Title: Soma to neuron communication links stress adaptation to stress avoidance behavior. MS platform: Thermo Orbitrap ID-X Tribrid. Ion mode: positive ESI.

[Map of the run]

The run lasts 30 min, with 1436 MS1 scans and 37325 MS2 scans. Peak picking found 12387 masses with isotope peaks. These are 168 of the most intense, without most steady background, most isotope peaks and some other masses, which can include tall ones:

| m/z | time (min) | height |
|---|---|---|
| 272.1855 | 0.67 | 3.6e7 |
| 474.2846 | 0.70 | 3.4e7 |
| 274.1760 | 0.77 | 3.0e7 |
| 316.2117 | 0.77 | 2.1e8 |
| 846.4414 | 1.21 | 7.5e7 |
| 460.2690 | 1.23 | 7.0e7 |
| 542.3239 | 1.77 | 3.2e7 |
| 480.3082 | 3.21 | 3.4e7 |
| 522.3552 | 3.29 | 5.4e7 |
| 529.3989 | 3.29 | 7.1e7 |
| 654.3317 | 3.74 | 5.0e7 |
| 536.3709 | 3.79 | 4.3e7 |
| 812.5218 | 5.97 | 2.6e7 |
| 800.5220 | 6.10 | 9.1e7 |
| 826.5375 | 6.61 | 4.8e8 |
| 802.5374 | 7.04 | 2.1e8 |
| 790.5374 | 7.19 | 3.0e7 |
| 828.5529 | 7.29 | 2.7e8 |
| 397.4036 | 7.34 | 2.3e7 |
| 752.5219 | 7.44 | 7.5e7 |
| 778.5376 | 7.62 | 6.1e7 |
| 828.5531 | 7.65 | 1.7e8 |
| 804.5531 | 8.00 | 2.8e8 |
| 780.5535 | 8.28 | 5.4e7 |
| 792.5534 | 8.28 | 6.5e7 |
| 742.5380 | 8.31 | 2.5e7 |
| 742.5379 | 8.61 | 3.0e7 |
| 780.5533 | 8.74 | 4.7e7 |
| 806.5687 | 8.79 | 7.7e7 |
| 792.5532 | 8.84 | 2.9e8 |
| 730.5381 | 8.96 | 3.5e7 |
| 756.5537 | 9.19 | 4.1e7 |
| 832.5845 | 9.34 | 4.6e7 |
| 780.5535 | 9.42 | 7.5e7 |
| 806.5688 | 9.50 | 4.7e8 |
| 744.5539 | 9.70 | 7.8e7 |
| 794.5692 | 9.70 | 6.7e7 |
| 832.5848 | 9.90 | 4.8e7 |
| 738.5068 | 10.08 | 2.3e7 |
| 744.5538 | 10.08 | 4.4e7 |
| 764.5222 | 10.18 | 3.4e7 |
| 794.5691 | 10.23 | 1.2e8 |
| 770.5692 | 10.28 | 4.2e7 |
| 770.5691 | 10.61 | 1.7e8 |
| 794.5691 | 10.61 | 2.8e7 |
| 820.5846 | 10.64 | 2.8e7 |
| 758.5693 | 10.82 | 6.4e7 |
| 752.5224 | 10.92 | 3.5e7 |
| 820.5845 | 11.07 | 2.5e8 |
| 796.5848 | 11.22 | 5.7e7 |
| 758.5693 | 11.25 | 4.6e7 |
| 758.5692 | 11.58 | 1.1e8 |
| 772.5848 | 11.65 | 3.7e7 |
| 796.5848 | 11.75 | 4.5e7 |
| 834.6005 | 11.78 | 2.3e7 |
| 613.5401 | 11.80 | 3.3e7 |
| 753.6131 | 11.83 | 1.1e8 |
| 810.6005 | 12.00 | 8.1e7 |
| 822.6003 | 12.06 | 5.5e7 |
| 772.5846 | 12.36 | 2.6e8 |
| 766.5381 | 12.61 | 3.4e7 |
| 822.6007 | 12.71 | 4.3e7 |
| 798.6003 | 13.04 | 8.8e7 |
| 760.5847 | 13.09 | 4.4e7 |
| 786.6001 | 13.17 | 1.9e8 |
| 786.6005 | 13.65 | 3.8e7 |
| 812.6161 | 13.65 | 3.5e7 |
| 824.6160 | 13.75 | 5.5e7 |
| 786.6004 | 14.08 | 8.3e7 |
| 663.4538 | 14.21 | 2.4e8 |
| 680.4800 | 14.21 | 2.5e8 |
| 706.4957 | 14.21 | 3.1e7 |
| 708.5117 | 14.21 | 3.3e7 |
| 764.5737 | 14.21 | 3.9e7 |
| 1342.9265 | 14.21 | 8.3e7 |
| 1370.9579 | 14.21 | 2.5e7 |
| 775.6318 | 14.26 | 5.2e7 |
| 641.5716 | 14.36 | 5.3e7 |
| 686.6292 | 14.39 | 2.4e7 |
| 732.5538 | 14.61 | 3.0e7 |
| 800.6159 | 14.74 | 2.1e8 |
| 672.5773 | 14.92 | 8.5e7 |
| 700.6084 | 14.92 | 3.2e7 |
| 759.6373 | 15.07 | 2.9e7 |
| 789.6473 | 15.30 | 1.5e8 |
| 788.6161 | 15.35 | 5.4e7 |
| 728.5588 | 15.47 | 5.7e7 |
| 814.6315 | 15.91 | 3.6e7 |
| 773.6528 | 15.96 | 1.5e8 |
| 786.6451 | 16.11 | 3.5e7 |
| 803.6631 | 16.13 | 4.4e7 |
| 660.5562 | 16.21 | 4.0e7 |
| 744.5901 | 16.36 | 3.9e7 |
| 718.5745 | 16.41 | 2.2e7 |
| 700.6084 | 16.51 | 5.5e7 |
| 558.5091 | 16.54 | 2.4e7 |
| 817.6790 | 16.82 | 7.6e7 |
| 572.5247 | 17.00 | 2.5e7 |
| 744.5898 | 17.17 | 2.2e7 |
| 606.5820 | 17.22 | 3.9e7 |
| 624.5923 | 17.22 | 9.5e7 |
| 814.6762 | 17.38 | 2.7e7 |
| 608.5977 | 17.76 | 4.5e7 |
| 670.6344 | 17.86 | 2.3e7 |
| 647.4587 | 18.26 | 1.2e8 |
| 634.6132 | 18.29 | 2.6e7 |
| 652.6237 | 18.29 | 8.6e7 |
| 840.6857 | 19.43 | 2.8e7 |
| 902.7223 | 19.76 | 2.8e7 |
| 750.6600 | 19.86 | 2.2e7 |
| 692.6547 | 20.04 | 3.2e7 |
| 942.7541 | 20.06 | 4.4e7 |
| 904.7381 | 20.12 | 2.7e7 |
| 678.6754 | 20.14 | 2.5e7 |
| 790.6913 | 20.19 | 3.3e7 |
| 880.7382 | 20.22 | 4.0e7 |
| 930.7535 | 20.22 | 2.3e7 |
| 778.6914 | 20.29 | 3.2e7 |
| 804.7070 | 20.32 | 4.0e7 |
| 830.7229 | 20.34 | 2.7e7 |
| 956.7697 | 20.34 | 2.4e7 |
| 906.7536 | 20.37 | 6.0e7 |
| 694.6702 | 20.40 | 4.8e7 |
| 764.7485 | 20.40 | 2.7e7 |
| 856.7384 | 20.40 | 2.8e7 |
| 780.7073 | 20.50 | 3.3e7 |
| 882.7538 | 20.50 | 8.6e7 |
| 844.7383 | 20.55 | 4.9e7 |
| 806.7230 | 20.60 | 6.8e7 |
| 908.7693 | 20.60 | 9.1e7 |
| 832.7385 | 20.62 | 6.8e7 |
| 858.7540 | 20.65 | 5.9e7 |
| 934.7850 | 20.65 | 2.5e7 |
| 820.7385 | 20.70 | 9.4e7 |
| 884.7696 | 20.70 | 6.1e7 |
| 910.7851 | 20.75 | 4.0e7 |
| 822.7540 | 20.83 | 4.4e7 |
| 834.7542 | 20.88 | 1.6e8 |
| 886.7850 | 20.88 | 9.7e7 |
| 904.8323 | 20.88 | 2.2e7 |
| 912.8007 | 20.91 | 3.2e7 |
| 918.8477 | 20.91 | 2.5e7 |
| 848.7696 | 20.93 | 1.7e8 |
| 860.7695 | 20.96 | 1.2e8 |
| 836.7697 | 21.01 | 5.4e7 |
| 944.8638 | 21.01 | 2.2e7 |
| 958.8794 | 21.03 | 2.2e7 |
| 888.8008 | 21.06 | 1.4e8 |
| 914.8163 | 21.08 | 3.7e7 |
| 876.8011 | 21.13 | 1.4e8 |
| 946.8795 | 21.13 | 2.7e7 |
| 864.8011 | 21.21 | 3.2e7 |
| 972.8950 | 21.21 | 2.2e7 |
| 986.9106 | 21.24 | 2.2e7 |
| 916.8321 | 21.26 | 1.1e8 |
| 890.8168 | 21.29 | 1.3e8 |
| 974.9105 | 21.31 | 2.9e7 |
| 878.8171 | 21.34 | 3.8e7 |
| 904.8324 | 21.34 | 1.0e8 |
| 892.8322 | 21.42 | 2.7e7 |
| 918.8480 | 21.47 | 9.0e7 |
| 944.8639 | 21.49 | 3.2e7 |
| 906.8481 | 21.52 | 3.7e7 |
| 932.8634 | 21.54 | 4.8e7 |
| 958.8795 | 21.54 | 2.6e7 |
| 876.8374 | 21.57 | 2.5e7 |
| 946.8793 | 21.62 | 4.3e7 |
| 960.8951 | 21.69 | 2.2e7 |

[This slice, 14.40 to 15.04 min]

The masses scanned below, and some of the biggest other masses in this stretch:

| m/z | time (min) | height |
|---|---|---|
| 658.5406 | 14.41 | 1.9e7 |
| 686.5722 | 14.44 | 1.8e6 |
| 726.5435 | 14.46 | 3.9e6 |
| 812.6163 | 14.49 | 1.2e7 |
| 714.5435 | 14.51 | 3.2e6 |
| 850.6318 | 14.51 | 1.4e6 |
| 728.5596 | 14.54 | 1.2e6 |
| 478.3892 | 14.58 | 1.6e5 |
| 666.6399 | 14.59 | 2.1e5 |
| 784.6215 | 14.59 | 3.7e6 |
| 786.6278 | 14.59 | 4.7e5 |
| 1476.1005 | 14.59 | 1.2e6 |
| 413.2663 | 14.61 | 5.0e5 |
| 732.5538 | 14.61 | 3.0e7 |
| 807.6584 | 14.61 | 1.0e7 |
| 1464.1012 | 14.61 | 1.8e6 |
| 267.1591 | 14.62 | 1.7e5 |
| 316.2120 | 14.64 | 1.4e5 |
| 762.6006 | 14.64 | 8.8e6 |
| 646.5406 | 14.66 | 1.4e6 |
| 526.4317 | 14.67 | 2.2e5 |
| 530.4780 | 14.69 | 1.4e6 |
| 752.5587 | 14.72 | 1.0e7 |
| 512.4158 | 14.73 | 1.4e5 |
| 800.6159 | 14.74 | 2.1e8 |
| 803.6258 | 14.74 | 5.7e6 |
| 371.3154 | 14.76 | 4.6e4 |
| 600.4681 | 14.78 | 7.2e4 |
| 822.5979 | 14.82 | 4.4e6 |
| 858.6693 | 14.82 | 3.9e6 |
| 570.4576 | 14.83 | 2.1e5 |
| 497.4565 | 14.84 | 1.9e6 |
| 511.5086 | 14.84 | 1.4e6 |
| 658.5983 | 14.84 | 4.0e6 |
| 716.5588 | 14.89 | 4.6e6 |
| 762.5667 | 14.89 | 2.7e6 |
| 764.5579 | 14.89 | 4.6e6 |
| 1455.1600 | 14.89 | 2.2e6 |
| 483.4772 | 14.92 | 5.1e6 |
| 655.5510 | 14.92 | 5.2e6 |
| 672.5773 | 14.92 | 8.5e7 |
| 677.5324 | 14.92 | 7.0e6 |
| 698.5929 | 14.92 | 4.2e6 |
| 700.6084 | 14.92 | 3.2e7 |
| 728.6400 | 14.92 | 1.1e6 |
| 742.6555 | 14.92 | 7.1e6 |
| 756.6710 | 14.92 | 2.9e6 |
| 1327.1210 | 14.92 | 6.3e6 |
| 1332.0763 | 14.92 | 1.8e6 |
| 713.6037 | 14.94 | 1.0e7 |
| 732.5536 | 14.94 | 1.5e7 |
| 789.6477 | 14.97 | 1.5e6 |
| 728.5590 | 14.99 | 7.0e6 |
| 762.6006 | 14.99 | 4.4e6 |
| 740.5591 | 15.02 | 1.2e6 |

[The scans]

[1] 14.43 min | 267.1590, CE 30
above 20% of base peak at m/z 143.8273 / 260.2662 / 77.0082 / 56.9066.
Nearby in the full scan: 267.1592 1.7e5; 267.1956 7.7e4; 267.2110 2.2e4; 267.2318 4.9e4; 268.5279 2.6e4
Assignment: Best ion formula, uncertain: C15H23O4+. A better scan would help confirm this. Some main peaks are unassigned, so the spectrum may be mixed.

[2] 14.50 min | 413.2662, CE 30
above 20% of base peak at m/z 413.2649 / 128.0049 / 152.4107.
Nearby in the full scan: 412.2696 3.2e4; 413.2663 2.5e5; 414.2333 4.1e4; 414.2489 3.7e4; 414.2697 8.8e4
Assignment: Best ion formula, uncertain: C24H38NaO4+. A better scan would help confirm this.

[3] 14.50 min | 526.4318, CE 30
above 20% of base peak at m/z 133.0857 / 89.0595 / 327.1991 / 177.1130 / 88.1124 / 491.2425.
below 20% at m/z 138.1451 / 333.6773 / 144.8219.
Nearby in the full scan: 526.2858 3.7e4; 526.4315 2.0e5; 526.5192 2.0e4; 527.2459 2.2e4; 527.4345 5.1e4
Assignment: Best ion formula, uncertain: C27H60NO8+. A better scan would help confirm this.

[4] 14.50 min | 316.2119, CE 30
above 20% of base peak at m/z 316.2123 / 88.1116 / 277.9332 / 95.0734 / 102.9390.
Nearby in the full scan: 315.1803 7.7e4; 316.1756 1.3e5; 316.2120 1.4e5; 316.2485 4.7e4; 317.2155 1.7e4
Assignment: Best ion formula, uncertain: C16H30NO5+. A better scan would help confirm this. The spectrum may be mixed.
Peaks: 316.2123 C16H30NO5+ (precursor); 88.1116 C5H14N+

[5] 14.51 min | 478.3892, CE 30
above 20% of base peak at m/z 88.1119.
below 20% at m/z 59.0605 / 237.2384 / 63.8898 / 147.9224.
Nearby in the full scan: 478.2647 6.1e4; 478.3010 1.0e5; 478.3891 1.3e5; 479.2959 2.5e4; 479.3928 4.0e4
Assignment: Best ion formula, uncertain: C29H52NO4+. The spectrum may be mixed.
Peaks: 88.1119 C5H14N+

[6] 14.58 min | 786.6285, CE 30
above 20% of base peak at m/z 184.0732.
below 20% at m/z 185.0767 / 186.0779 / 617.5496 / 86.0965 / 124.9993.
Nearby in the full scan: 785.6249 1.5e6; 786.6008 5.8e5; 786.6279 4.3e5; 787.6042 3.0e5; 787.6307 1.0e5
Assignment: Best ion formula, uncertain: C45H87NO7P+. The spectrum may be mixed.

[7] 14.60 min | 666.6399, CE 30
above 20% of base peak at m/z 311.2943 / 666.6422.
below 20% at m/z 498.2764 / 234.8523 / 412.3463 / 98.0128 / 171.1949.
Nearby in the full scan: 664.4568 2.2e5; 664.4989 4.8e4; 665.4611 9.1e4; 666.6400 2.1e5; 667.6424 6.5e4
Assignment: Ranked ion formulas (unconfirmed): C42H84NO4+ 0.72. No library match.

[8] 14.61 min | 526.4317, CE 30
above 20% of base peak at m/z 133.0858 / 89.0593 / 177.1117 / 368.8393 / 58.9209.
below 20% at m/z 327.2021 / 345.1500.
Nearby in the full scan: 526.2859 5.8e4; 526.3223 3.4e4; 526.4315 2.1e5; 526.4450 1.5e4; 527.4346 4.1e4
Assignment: Ion C27H60NO8+, likely [M+NH4]+ of C27H56O8; structure open.
Structure candidates for C27H56O8 [M+NH4]+, most likely first: CCCCCCCCCCCCCOCCOCCOCCOCCOCCOCCOCCO, p=0.19; CCCCCCCCCCCC(C)OCCOCCOCCOCCOCCOCCOCCO (in silico), p=0.10; none of these, p=0.71

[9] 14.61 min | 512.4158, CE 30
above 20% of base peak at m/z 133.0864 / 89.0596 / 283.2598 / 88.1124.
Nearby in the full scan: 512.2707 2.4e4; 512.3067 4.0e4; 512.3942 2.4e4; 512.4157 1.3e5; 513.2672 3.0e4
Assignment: Composition C26H58NO8+; not identified further.
Peaks: 133.0864 C6H13O3+; 89.0596 C4H9O2+

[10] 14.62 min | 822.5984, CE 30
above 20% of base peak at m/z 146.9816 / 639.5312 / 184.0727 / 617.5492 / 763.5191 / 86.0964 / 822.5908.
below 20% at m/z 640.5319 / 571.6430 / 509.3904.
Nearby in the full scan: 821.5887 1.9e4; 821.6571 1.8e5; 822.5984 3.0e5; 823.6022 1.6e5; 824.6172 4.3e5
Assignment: Best ion formula, uncertain: C45H86NNaO8P+.
Peaks: 822.5908 C45H86NNaO8P+ (precursor); 617.5492 C40H73O4+; 146.9816 C2H5NaO4P+; 86.0964 C5H12N+

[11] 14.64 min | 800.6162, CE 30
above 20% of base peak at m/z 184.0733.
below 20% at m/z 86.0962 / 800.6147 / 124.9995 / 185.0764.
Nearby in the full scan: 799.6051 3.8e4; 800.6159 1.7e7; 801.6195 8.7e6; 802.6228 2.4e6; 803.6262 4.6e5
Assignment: Ion C45H87NO8P+, likely [M+H]+ of C45H86NO8P; structure open. Class: Glycerophospholipids.
Peaks: 800.6147 C45H87NO8P+ (precursor); 184.0733 C5H15NO4P+

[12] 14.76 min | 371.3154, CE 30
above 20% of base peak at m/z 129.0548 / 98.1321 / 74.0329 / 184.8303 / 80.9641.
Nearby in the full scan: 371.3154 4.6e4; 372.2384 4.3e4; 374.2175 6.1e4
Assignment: Best ion formula, uncertain: C22H43O4+. Some main peaks are unassigned, so the spectrum may be mixed.

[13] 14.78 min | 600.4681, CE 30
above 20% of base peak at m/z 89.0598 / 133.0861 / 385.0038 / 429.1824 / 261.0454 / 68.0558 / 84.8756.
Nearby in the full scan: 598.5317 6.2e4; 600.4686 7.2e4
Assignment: [M+NH4]+ of C30H62O10; a weak lead is Polidocanol, CCCCCCCCCCCCOCCOCCOCCOCCOCCOCCOCCOCCOCCO or something close to it.

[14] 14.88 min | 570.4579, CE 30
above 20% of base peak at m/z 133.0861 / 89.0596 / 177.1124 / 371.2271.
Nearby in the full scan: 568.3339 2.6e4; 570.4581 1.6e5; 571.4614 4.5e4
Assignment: Ion C29H64NO9+, likely [M+NH4]+ of C29H60O9; structure open.
Structure candidates for C29H60O9 [M+NH4]+, most likely first: CCCCCCCCCCCC(C)OCCOCCOCCOCCOCCOCCOCCOCCO, p=0.26; CCCCCCCCCCCCCOCCOCCOCCOCCOCCOCCOCCOCCO, p=0.14; CCCCCCCCCCC(CC)OCCOCCOCCOCCOCCOCCOCCOCCO (in silico), p=0.04; CCCCCCC(CCCCCC)OCCOCCOCCOCCOCCOCCOCCOCCO (in silico), p=0.03; none of these, p=0.53
Peaks: 371.2271 C16H35O9+; 177.1124 C8H17O4+; 133.0861 C6H13O3+; 89.0596 C4H9O2+

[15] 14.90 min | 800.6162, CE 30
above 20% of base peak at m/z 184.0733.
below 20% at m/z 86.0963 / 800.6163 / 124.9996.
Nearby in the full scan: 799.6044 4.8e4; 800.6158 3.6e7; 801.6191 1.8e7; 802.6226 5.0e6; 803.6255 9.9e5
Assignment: Ion C45H87NO8P+, likely [M+H]+ of C45H86NO8P; structure open.
Peaks: 800.6163 C45H87NO8P+ (precursor); 184.0733 C5H15NO4P+

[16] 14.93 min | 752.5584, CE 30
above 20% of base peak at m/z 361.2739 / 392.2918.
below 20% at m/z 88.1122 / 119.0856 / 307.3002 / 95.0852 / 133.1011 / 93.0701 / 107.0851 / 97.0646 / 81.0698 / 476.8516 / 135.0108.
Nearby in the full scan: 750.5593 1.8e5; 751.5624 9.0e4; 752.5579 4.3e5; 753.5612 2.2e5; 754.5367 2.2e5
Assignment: Composition C43H79NO7P+; not identified further.
Peaks: 392.2918 C20H43NO4P+; 361.2739 C23H37O3+; 133.1011 C10H13+; 119.0856 C9H11+; 107.0851 C8H11+; 97.0646 C6H9O+; 95.0852 C7H11+; 93.0701 C7H9+; 88.1122 C5H14N+; 81.0698 C6H9+

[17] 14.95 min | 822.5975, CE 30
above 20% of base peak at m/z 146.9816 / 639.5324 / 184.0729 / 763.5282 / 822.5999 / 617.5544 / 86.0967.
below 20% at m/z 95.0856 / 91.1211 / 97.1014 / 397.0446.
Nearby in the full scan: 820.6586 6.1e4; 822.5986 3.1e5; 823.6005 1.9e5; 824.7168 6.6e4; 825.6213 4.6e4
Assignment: Best ion formula, uncertain: C45H86NNaO8P+.
Peaks: 822.5999 C45H86NNaO8P+ (precursor); 146.9816 C2H5NaO4P+; 97.1014 C7H13+; 95.0856 C7H11+; 86.0967 C5H12N+

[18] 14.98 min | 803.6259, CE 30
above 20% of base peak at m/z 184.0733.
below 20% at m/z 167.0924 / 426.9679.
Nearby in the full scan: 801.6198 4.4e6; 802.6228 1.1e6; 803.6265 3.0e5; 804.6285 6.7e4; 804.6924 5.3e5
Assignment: Probably PC 36:2, C44H84NO8P, as [M+NH4]+.
Peaks: 184.0733 C5H15NO4P+

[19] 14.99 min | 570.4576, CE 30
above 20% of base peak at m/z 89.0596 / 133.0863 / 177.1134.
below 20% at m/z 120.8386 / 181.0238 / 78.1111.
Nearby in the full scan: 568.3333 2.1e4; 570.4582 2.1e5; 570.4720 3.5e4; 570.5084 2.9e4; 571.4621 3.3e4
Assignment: Ion C29H64NO9+, likely [M+NH4]+ of C29H60O9; structure open.
Structure candidates for C29H60O9 [M+NH4]+, most likely first: CCCCCCCCCCCC(C)OCCOCCOCCOCCOCCOCCOCCOCCO, p=0.26; CCCCCCCCCCCCCOCCOCCOCCOCCOCCOCCOCCOCCO, p=0.14; CCCCCCCCCCC(CC)OCCOCCOCCOCCOCCOCCOCCOCCO (in silico), p=0.04; CCCCCCC(CCCCCC)OCCOCCOCCOCCOCCOCCOCCOCCO (in silico), p=0.03; none of these, p=0.53
Peaks: 133.0863 C6H13O3+; 89.0596 C4H9O2+

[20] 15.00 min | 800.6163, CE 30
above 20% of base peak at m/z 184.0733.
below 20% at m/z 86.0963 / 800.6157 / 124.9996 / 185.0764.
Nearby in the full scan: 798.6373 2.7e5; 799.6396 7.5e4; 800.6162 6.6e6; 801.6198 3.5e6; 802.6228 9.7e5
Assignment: Ion C45H87NO8P+, likely [M+H]+ of C45H86NO8P; structure open. Class: Glycerophospholipids.
Peaks: 800.6157 C45H87NO8P+ (precursor); 184.0733 C5H15NO4P+

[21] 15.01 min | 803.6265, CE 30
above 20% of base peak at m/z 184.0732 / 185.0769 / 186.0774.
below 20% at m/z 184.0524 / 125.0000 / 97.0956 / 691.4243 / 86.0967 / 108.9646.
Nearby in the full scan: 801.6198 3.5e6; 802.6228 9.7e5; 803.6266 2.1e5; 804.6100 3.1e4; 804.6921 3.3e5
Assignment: Best ion formula, uncertain: C44H88N2O8P+.
Peaks: 184.0732 C5H15NO4P+

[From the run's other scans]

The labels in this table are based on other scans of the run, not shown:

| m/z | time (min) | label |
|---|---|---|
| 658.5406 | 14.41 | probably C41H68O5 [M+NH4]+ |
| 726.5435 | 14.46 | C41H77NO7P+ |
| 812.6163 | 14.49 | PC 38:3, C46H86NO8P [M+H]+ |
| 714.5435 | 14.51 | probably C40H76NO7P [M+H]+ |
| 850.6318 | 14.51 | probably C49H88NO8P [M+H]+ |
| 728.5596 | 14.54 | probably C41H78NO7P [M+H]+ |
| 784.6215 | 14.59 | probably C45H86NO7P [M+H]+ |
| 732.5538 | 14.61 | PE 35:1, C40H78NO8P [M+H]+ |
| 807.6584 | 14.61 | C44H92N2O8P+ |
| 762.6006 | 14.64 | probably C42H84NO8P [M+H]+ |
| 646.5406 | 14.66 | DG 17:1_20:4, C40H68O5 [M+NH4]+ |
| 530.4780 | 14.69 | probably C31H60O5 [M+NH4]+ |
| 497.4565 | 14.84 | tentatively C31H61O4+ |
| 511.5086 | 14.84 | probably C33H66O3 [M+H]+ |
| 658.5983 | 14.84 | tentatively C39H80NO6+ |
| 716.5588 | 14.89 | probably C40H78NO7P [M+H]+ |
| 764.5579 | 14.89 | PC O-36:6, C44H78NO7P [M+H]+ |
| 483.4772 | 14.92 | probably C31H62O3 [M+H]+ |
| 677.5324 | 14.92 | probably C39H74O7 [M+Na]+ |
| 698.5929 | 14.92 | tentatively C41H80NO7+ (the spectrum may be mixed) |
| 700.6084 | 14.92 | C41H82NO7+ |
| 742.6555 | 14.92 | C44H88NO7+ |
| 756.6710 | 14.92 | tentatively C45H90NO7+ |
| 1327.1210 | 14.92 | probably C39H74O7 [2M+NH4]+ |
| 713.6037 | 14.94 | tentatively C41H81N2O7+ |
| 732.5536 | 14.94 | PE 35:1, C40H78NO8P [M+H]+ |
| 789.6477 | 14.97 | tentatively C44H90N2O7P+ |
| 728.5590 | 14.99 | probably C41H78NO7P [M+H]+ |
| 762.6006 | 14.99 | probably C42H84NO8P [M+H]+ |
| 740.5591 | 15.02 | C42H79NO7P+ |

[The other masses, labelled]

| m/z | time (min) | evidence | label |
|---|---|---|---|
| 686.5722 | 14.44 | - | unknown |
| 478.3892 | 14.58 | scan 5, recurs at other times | tentatively C29H52NO4+ (the spectrum may be mixed) (perhaps background, or a peak's tail) |
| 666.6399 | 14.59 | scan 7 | unknown |
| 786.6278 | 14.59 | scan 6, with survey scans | probably an isotope peak of 784.6215 |
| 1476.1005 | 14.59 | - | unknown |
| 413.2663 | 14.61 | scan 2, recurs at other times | tentatively C24H38NaO4+ (perhaps background, or a peak's tail) |
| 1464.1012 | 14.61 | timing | probably [2M+H]+ of the molecule that gives 732.5538 (PE 35:1) |
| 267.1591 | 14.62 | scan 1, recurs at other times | tentatively C15H23O4+ (the spectrum may be mixed) (perhaps background, or a peak's tail) |
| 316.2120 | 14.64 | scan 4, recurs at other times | tentatively C16H30NO5+ (the spectrum may be mixed) (perhaps background, or a peak's tail) |
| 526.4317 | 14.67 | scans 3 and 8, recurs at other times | probably C27H56O8 [M+NH4]+ (perhaps background, or a peak's tail) |
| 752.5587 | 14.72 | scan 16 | C43H79NO7P+ |
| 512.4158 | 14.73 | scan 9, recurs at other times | C26H58NO8+ (perhaps background, or a peak's tail) |
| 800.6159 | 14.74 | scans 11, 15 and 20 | probably C45H86NO8P [M+H]+ |
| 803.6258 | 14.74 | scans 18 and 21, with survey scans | probably an isotope peak of 800.6159, and not the ion that its scan alone suggests |
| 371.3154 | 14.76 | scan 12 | tentatively C22H43O4+ (the spectrum may be mixed) |
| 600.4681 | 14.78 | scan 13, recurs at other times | tentatively Polidocanol or an isomer, C30H62O10 [M+NH4]+, usually a lab contaminant (perhaps background, or a peak's tail) |
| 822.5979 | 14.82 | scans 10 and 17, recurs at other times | tentatively C45H86NNaO8P+ (perhaps background, or a peak's tail) |
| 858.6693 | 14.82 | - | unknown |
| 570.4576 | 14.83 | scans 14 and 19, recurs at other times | probably C29H60O9 [M+NH4]+ (perhaps background, or a peak's tail) |
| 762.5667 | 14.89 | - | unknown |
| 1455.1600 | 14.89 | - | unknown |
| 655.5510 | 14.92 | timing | probably [M+H]+ of the molecule that gives 677.5324 (C39H74O7) |
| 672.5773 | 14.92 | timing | probably [M+NH4]+ of the molecule that gives 677.5324 (C39H74O7) |
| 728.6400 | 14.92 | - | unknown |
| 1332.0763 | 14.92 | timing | probably [2M+Na]+ of the molecule that gives 1327.1210 (C39H74O7) |

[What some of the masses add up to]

- At 14.61 min, 2 masses probably come from one molecule, PE 35:1 (C40H78NO8P): 732.5538 [M+H]+ and 1464.1012 [2M+H]+.
- At 14.92 min, 3 masses probably come from one molecule, C39H74O7: 677.5324 [M+Na]+, 655.5510 [M+H]+ and 672.5773 [M+NH4]+.
- At 14.92 min, 2 masses probably come from one molecule, C39H74O7: 1327.1210 [2M+NH4]+ and 1332.0763 [2M+Na]+.